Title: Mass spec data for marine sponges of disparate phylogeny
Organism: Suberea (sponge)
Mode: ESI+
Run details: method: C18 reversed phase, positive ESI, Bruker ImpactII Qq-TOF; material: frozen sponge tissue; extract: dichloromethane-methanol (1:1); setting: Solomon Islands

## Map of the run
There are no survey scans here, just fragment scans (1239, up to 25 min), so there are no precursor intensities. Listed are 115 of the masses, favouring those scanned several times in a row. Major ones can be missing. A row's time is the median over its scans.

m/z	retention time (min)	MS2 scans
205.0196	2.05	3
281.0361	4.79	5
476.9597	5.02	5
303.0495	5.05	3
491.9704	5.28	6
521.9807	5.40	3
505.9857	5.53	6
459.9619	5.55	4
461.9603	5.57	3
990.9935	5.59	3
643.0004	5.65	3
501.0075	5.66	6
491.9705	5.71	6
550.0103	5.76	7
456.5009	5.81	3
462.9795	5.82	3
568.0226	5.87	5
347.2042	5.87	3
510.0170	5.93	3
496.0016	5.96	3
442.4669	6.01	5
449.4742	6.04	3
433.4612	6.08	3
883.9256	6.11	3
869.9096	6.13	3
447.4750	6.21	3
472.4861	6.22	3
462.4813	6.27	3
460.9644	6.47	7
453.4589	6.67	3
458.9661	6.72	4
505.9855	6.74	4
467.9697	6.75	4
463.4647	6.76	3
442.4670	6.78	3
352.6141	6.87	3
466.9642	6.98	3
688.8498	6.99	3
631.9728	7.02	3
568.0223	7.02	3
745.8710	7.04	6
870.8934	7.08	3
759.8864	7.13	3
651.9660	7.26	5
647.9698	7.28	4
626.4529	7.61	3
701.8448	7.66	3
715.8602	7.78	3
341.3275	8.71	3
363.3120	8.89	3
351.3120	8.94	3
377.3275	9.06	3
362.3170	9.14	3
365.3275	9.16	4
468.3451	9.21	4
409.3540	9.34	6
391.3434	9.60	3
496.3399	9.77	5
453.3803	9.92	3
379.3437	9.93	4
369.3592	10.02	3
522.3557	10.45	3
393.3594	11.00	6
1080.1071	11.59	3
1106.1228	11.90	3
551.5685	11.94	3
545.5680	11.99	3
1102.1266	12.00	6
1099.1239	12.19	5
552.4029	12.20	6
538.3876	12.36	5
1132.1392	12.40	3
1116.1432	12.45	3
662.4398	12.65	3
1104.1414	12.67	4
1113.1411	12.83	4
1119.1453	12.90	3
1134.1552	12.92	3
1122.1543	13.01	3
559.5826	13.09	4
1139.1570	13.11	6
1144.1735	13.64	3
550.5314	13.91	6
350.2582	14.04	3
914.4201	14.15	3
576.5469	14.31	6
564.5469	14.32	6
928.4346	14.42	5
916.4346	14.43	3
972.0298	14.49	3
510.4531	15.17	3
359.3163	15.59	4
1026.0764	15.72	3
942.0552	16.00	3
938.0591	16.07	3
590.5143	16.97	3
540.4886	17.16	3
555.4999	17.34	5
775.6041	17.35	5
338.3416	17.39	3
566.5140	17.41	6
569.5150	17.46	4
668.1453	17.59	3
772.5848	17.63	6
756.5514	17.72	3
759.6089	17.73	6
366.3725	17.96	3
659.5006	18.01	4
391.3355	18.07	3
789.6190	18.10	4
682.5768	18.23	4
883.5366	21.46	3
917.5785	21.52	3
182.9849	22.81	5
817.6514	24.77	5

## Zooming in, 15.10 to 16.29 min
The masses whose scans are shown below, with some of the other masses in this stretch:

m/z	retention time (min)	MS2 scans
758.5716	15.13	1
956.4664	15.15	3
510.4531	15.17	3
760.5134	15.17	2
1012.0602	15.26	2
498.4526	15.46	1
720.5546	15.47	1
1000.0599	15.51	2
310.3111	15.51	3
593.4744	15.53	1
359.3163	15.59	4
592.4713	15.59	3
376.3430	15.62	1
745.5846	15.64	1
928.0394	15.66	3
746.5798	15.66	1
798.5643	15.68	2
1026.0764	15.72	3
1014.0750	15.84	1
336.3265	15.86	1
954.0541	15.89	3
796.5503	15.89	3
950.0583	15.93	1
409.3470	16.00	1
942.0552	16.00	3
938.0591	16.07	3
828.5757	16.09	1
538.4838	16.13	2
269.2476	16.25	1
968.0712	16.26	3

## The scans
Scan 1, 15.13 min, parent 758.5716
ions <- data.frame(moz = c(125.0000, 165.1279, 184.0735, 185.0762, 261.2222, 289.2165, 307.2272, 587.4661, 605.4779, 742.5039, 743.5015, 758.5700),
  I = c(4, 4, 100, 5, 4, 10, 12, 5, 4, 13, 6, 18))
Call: Fragments are those of a phosphatidylcholine. Mass fits PC 34:2, C42H80NO8P, as [M+H]+.
Assigned peaks:
- 758.5700 C42H81NO8P+ precursor
- 307.2272 C19H31O3+
- 289.2165 C19H29O2+
- 261.2222 C18H29O+
- 184.0735 C5H15NO4P+
- 165.1279 C11H17O+
- 125.0000 C2H6O4P+

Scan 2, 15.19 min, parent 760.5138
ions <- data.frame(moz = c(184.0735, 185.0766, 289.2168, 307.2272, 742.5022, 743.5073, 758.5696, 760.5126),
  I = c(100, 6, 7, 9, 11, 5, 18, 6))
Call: [M+H]+ of PS 34:2, C40H74NO10P. (p = 0.95).
Assigned peaks:
- 760.5126 C40H75NO10P+ precursor
- 742.5022 C40H73NO9P+ (H2O lost)
- 307.2272 C19H31O3+
- 289.2168 C19H29O2+
- 184.0735 C5H15NO4P+

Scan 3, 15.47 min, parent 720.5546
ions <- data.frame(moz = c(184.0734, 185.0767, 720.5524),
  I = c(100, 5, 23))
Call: [M+H]+ of PC 31:0, C39H78NO8P. (p = 0.95).
Assigned peaks:
- 720.5524 C39H79NO8P+ precursor
- 184.0734 C5H15NO4P+

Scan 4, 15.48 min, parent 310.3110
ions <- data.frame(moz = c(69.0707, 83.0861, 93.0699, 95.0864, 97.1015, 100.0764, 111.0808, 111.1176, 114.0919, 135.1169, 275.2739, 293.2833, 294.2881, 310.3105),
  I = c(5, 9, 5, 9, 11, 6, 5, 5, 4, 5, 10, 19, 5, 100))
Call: Ion formula C20H40NO+; adduct and structure open. (p = 1.00).
Assigned peaks:
- 310.3105 C20H40NO+ precursor
- 275.2739 C20H35+ (H2O + NH3 lost)
- 135.1169 C10H15+
- 114.0919 C6H12NO+
- 111.1176 C8H15+
- 111.0808 C7H11O+
- 100.0764 C5H10NO+
- 97.1015 C7H13+
- 95.0864 C7H11+
- 93.0699 C7H9+
- 83.0861 C6H11+
- 69.0707 C5H9+

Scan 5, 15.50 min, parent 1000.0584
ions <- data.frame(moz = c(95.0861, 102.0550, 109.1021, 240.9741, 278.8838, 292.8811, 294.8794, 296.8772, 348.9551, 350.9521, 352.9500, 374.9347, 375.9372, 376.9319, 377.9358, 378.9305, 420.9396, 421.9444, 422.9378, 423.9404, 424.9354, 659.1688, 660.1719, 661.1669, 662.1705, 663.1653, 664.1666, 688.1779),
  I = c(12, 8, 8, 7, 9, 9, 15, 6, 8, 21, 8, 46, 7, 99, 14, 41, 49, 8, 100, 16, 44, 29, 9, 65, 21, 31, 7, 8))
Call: Low-mass fragments fit 109.1021 C8H13+, 102.0550 C4H8NO2+, 95.0861 C7H11+.

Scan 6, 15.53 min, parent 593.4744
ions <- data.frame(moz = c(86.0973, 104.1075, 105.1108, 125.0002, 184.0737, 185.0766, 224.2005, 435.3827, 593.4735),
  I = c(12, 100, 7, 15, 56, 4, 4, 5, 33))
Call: Probably LPC O-24:1, C32H66NO6P, as [M+H]+. What was isolated is the M+1 isotope of that ion. (p = 0.86)

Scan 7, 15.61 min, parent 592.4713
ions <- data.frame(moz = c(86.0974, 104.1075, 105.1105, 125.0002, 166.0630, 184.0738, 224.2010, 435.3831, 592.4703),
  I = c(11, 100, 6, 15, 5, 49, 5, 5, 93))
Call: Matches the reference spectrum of LPC O-24:1: C32H66NO6P, ion [M+H]+. Belongs to ether lysophosphatidylcholine.
Assigned peaks:
- 592.4703 C32H67NO6P+ precursor
- 184.0738 C5H15NO4P+
- 166.0630 C5H13NO3P+
- 125.0002 C2H6O4P+
- 104.1075 C5H14NO+
- 86.0974 C5H12N+

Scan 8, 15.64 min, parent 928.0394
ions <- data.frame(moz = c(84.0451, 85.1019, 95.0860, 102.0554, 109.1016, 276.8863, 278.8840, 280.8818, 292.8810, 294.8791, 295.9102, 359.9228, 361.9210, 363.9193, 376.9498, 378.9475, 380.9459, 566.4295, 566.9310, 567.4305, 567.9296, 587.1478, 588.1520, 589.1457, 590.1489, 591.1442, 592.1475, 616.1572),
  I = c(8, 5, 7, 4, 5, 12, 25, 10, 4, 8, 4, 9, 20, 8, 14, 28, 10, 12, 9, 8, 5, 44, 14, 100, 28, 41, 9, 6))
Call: Low-mass fragments fit 95.0860 C7H11+, 84.0451 C4H6NO+.

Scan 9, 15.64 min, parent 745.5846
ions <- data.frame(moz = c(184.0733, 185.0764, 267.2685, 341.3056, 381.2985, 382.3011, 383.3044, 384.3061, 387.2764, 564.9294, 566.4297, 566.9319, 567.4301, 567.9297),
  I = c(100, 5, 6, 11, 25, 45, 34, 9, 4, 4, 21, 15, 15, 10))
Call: Ion formula probably C41H82N2O7P+. Another ion of the same compound would help confirm this. (p = 0.60).
Assigned peaks:
- 383.3044 C18H44N2O4P+
- 341.3056 C21H41O3+
- 267.2685 C18H35O+
- 184.0733 C5H15NO4P+

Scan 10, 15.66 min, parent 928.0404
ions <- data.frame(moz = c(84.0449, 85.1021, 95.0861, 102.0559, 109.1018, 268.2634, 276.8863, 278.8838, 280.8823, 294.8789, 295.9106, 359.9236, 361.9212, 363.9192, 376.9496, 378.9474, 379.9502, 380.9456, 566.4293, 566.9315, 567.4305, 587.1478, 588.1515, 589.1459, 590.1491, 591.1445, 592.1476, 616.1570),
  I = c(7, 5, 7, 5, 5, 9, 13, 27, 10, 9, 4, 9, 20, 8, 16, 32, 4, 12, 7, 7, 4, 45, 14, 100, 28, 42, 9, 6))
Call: Low-mass fragments fit 95.0861 C7H11+, 85.1021 C6H13+, 84.0449 C4H6NO+.

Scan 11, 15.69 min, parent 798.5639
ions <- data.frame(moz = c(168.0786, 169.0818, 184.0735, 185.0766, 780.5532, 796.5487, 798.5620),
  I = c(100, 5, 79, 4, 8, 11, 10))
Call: Probably PC 36:4;O, C44H80NO9P, as [M+H]+. (p = 0.74).
Assigned peaks:
- 798.5620 C44H81NO9P+ precursor
- 780.5532 C44H79NO8P+ (H2O lost)
- 184.0735 C5H15NO4P+
- 168.0786 C5H15NO3P+

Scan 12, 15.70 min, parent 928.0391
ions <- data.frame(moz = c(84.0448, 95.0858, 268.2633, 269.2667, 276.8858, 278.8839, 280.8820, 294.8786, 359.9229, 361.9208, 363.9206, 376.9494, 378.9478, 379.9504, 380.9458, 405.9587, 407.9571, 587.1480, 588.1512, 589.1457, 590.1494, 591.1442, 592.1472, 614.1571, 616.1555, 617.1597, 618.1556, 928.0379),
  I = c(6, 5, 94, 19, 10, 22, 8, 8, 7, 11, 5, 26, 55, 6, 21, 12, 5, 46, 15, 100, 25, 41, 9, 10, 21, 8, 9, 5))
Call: Low-mass fragments fit 95.0858 C7H11+, 84.0448 C4H6NO+.

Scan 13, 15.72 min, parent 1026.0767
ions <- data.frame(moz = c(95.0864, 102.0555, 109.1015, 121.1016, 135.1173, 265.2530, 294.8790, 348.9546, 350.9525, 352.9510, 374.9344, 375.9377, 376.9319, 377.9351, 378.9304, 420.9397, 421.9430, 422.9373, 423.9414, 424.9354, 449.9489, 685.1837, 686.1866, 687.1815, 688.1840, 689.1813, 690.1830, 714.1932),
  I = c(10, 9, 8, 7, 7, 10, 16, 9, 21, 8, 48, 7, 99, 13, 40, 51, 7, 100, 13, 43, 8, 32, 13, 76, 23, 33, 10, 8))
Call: Low-mass fragments fit 135.1173 C10H15+, 121.1016 C9H13+, 109.1015 C8H13+, 102.0555 C4H8NO2+, 95.0864 C7H11+.

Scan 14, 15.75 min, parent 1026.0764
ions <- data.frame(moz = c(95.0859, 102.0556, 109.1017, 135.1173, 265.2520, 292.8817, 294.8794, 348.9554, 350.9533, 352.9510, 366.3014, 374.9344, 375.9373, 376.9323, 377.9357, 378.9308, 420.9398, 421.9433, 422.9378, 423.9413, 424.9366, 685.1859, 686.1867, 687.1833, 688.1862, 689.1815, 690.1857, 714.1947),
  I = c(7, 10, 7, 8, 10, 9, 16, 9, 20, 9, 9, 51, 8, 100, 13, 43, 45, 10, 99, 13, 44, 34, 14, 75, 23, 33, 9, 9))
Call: Low-mass fragments fit 135.1173 C10H15+, 109.1017 C8H13+, 102.0556 C4H8NO2+, 95.0859 C7H11+.

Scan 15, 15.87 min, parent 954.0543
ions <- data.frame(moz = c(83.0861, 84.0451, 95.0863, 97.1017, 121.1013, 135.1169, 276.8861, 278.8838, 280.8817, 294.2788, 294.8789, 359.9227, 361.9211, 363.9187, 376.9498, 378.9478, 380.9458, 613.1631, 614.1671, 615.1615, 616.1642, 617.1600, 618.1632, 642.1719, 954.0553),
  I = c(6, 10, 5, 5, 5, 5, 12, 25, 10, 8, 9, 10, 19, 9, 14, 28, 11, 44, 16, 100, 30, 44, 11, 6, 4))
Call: Low-mass fragments fit 121.1013 C9H13+, 97.1017 C7H13+, 84.0451 C4H6NO+, 83.0861 C6H11+.

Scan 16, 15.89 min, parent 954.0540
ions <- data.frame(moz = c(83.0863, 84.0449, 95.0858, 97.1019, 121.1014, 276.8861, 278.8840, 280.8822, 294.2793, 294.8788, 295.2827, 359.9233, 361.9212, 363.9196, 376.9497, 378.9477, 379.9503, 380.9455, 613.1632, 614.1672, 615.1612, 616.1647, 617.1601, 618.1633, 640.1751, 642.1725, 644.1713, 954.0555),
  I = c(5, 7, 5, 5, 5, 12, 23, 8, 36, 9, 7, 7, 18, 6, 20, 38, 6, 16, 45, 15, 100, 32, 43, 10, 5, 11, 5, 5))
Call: Low-mass fragments fit 121.1014 C9H13+, 97.1019 C7H13+, 84.0449 C4H6NO+.

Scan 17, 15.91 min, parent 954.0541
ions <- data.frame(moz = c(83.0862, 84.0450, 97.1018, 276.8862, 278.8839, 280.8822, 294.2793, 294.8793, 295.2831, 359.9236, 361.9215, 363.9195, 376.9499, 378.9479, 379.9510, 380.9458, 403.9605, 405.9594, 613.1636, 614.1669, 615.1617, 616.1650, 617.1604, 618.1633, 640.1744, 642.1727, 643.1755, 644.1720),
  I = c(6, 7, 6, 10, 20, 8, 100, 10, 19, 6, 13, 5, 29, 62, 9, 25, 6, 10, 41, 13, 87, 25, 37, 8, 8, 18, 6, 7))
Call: Low-mass fragments fit 97.1018 C7H13+, 84.0450 C4H6NO+, 83.0862 C6H11+.

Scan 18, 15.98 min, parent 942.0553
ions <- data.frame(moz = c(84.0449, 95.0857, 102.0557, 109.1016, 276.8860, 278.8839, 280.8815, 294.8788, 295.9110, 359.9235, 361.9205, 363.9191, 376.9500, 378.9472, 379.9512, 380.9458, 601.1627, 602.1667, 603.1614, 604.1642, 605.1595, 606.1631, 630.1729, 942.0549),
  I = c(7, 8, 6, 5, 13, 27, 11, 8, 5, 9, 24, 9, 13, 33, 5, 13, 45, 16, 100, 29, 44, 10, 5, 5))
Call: Low-mass fragments fit 102.0557 C4H8NO2+, 95.0857 C7H11+, 84.0449 C4H6NO+.

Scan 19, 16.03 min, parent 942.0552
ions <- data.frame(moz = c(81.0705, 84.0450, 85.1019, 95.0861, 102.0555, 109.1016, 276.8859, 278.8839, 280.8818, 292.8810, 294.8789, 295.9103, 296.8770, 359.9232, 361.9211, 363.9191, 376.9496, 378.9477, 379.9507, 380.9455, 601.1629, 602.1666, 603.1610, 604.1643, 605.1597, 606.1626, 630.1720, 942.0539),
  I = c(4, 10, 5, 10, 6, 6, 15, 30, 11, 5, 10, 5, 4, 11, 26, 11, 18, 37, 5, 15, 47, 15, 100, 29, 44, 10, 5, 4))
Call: Low-mass fragments fit 109.1016 C8H13+, 102.0555 C4H8NO2+, 95.0861 C7H11+, 84.0450 C4H6NO+.

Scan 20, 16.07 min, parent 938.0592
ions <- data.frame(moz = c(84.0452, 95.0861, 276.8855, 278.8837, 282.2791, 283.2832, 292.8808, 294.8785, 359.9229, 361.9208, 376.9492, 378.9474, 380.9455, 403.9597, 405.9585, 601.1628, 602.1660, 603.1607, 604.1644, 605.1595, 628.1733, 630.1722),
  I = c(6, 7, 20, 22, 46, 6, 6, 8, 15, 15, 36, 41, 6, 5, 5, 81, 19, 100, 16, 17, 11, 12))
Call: Low-mass fragments fit 95.0861 C7H11+, 84.0452 C4H6NO+.

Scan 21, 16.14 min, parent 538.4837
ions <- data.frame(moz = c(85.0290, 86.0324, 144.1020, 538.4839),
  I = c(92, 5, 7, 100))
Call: Ion formula C33H64NO4+; adduct and structure open. (p = 0.94). Class: Fatty Acyls.
Assigned peaks:
- 538.4839 C33H64NO4+ precursor
- 144.1020 C7H14NO2+
- 85.0290 C4H5O2+

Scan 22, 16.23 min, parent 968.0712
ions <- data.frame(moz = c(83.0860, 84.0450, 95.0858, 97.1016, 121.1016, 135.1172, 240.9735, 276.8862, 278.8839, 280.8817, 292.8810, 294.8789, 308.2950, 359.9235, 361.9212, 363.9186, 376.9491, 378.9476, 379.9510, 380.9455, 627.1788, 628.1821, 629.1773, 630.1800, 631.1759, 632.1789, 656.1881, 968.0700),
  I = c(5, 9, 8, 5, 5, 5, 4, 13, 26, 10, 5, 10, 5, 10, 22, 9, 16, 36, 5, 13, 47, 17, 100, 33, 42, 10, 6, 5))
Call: Low-mass fragments fit 121.1016 C9H13+, 97.1016 C7H13+, 95.0858 C7H11+, 84.0450 C4H6NO+, 83.0860 C6H11+.

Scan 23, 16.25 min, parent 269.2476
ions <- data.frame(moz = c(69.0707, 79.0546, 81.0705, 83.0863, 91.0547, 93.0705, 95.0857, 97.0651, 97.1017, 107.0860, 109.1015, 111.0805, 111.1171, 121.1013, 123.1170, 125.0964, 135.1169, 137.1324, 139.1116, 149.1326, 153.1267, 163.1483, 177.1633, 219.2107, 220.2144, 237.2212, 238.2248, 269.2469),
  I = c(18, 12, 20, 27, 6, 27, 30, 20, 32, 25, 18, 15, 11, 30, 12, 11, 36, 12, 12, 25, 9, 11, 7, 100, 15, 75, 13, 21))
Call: Ion formula C17H33O2+; adduct and structure open. (p = 1.00). Class: Fatty Acyls.
Assigned peaks:
- 269.2469 C17H33O2+ precursor
- 237.2212 C16H29O+ (CH4O lost)
- 219.2107 C16H27+
- 139.1116 C9H15O+
- 137.1324 C10H17+
- 135.1169 C10H15+
- 125.0964 C8H13O+
- 123.1170 C9H15+
- 121.1013 C9H13+
- 111.1171 C8H15+
- 111.0805 C7H11O+
- 109.1015 C8H13+
- 107.0860 C8H11+
- 97.1017 C7H13+
- 97.0651 C6H9O+
- 95.0857 C7H11+
- 93.0705 C7H9+
- 91.0547 C7H7+
- 83.0863 C6H11+
- 81.0705 C6H9+
- 79.0546 C6H7+
- 69.0707 C5H9+

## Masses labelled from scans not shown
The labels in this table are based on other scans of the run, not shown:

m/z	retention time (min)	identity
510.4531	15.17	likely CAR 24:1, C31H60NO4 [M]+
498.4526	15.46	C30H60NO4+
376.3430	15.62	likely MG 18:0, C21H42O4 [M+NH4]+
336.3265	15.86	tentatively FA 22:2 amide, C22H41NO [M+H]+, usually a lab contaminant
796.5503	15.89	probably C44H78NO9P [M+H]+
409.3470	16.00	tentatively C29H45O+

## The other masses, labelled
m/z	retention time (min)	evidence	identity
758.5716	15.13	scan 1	PC 34:2, C42H80NO8P [M+H]+
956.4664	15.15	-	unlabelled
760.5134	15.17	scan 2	PS 34:2, C40H74NO10P [M+H]+
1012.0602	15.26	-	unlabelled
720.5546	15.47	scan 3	PC 31:0, C39H78NO8P [M+H]+
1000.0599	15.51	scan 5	unlabelled
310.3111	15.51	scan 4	C20H40NO+
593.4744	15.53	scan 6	perhaps an isotope peak of C32H67NO6P+
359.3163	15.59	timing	probably [M+H]+ of the molecule that gives 376.3430 (likely MG 18:0)
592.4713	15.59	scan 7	putatively LPC O-24:1, C32H66NO6P [M+H]+
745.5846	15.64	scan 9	tentatively C41H82N2O7P+
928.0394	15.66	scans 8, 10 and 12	unlabelled
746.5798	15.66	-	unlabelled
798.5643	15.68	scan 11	likely PC 36:4;O, C44H80NO9P [M+H]+
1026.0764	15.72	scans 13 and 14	unlabelled
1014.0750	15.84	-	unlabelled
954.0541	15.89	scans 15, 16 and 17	unlabelled
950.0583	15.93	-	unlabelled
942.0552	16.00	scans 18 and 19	unlabelled
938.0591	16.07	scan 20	unlabelled
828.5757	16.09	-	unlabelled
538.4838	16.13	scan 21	C33H64NO4+
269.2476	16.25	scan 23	C17H33O2+
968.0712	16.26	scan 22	unlabelled

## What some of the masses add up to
- At 15.62 min, 2 masses probably come from one molecule, likely MG 18:0 (C21H42O4): 376.3430 [M+NH4]+ and 359.3163 [M+H]+.